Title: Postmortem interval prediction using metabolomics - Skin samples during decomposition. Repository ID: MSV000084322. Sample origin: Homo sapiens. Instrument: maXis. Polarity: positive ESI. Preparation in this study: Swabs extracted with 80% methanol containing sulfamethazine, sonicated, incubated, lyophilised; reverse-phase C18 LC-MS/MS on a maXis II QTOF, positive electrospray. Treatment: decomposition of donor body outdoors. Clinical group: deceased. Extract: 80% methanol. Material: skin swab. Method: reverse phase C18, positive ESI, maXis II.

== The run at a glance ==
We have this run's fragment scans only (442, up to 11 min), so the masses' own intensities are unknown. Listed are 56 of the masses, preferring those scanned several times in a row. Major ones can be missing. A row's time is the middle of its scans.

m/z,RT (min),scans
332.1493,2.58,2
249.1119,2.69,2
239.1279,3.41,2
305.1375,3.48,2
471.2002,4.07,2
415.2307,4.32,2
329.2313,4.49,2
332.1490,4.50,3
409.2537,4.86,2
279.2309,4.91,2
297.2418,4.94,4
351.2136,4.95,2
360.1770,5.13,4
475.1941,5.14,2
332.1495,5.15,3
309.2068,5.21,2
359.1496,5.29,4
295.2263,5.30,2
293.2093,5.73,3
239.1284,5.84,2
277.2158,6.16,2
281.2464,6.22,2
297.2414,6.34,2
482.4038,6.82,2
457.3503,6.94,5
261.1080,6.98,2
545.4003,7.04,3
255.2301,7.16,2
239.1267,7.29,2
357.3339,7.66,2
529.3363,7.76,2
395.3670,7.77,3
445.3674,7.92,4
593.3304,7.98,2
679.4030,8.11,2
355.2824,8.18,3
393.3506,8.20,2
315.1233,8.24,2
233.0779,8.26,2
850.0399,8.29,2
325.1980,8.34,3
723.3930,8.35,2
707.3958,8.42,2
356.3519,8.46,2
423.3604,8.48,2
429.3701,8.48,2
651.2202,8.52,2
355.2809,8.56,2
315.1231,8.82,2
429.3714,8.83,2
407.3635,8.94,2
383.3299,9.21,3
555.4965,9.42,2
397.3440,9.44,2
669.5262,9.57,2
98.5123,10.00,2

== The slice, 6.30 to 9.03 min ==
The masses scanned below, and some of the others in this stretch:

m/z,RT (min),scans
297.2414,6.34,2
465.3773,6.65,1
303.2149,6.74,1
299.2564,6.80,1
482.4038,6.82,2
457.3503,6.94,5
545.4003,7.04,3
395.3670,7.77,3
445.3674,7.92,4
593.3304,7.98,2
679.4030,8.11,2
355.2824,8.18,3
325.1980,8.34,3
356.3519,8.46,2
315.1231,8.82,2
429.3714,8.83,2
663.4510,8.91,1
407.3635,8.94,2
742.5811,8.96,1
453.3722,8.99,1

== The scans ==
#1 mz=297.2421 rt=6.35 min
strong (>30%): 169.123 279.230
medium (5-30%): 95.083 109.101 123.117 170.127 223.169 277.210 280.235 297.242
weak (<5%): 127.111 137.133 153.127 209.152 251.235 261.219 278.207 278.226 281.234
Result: The ion is C18H33O3+.
Peak assignments:
- 297.242 precursor
- 279.230 C18H31O2+ loss of H2O
- 251.235 C17H31O+ loss of CH2O2
- 223.169 C14H23O2+ loss of C4H10O
- 169.123 C10H17O2+ loss of C8H16O
- 127.111 C8H15O+ loss of C10H18O2
- 123.117 C9H15+ loss of C9H18O3
- 109.101 C8H13+ loss of C10H20O3

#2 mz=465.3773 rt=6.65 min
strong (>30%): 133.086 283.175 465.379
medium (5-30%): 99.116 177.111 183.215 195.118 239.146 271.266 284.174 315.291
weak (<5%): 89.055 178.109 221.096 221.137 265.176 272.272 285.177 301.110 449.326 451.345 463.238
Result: Ion C25H53O7+, likely [M+H]+ of C25H52O7; structure open. Class: Organooxygen compounds.
Possible structures for C25H52O7 [M+H]+ (probability):
- 0.21 CCCCCCCCCCCCCOCCOCCOCCOCCOCCOCCO
- 0.12 CC(C)CCCCCCCCCCOCCOCCOCCOCCOCCOCCO
- 0.67 not listed
Peak assignments:
- 465.379 precursor
- 315.291 C19H39O3+ loss of C6H14O4
- 283.175 C12H27O7+ loss of C13H26
- 271.266 C17H35O2+ loss of C8H18O5
- 99.116 C7H15+

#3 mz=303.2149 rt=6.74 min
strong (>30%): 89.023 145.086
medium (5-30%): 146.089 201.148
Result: Ion C16H31O5+, likely [M+H]+ of C16H30O5; structure open.
Possible structures for C16H30O5 [M+H]+ (probability):
- 0.50 dibutyl 2-butoxybutanedioate, CCCCOC(=O)CC(OCCCC)C(=O)OCCCC
- 0.15 bis(2-methylpropyl) 2-(2-methylpropoxy)butanedioate, CC(C)COC(=O)CC(OCC(C)C)C(=O)OCC(C)C
- 0.35 not listed
Peak assignments:
- 201.148 C11H21O3+ loss of C5H10O2
- 145.086 C7H13O3+ loss of C9H18O2
- 89.023 C3H5O3+

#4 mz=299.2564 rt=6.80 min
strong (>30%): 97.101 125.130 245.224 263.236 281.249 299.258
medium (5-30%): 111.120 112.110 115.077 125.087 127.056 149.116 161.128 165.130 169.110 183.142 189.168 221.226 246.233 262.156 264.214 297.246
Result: The ion is C18H35O3+.
Peak assignments:
- 299.258 precursor
- 281.249 C18H33O2+ loss of H2O
- 263.236 C18H31O+ loss of 2 H2O
- 245.224 C18H29+ loss of 3 H2O
- 221.226 C16H29+ loss of C2H6O3
- 149.116 C7H17O3+ loss of C11H18
- 115.077 C6H11O2+ loss of C12H24O
- 97.101 C7H13+

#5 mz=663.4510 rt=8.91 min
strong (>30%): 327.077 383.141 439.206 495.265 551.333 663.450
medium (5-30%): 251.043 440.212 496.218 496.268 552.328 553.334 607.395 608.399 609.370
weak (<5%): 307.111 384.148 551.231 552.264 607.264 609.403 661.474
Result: C42H63O4P, [M+H]+: Tris(2,4-di-tert-butylphenyl)phosphate or an isomer (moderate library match). CC(C)(C)c1ccc(OP(=O)(Oc2ccc(C(C)(C)C)cc2C(C)(C)C)Oc2ccc(C(C)(C)C)cc2C(C)(C)C)c(C(C)(C)C)c1. (Organic acids and derivatives / Organic phosphoric acids and derivatives).
Peak assignments:
- 663.450 precursor
- 607.395 C38H56O4P+ loss of C4H8
- 551.333 C34H48O4P+ loss of C8H16
- 495.265 C30H40O4P+ loss of C12H24
- 439.206 C26H32O4P+
- 383.141 C22H24O4P+
- 327.077 C18H16O4P+

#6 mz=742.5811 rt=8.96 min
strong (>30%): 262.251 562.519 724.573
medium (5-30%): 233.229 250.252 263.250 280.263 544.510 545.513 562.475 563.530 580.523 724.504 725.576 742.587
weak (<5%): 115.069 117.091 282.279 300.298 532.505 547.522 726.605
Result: Ion C42H80NO9+, likely [M+H]+ of C42H79NO9; structure open. Class: Sphingolipids.
Peak assignments:
- 742.587 precursor
- 724.573 C42H78NO8+ loss of H2O
- 562.519 C36H68NO3+ loss of C6H12O6
- 547.522 C40H67+
- 544.510 C36H66NO2+ loss of C6H14O7
- 532.505 C35H66NO2+
- 282.279 C18H36NO+
- 280.263 C18H34NO+
- 262.251 C18H32N+
- 250.252 C17H32N+
- 117.091 C6H13O2+

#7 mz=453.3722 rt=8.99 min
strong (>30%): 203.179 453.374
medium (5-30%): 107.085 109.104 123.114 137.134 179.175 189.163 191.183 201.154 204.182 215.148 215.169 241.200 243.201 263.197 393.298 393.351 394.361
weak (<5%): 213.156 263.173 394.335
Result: The ion is C31H49O2+.
Possible structures (probability):
- 0.18 COC(=O)C12CCC(C)(C)CC1C1=CCC3C4(C)CC=CC(C)(C)C4CCC3(C)C1(C)CC2 as [M+H]+
- 0.11 COC(=O)C12CCC(C)(C)CC1C1=CCC3C4(C)CCC(=C(C)C)C4CCC3(C)C1(C)CC2 as [M+H]+
- 0.11 COC(=O)C12CCC(C)(C)CC1C1=CCC3C4(C)CCC(O)C(C)(C)C4CCC3(C)C1(C)CC2 as [M+H-H2O]+
- 0.04 COC(=O)C12CCC(C)(C)CC1C1=CCC3C4(C)CC=C(C(C)C)C4CCC3(C)C1(C)CC2 as [M+H]+
- 0.56 not listed
Peak assignments:
- 453.374 precursor
- 393.351 C29H45+ loss of C2H4O2
- 203.179 C15H23+
- 189.163 C14H21+
- 137.134 C10H17+
- 107.085 C8H11+

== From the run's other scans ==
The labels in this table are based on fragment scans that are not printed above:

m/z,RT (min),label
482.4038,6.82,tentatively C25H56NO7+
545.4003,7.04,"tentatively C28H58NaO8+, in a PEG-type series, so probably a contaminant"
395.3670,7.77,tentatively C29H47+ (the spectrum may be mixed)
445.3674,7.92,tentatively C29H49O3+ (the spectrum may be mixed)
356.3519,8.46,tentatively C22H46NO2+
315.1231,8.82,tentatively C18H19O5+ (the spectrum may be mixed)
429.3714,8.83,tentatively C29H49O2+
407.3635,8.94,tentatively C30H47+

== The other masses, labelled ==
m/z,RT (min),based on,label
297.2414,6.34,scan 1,C18H33O3+
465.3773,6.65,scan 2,probably C25H52O7 [M+H]+
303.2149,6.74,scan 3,probably C16H30O5 [M+H]+
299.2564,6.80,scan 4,C18H35O3+
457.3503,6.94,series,"likely an ethoxylated polymer, in a series 44.026 Da apart in neutral mass"
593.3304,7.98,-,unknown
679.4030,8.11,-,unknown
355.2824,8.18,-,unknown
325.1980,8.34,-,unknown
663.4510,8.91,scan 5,"tentatively Tris(2,4-di-tert-butylphenyl)phosphate or an isomer, C42H63O4P [M+H]+, usually a lab contaminant"
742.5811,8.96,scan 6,probably C42H79NO9 [M+H]+
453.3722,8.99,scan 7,C31H49O2+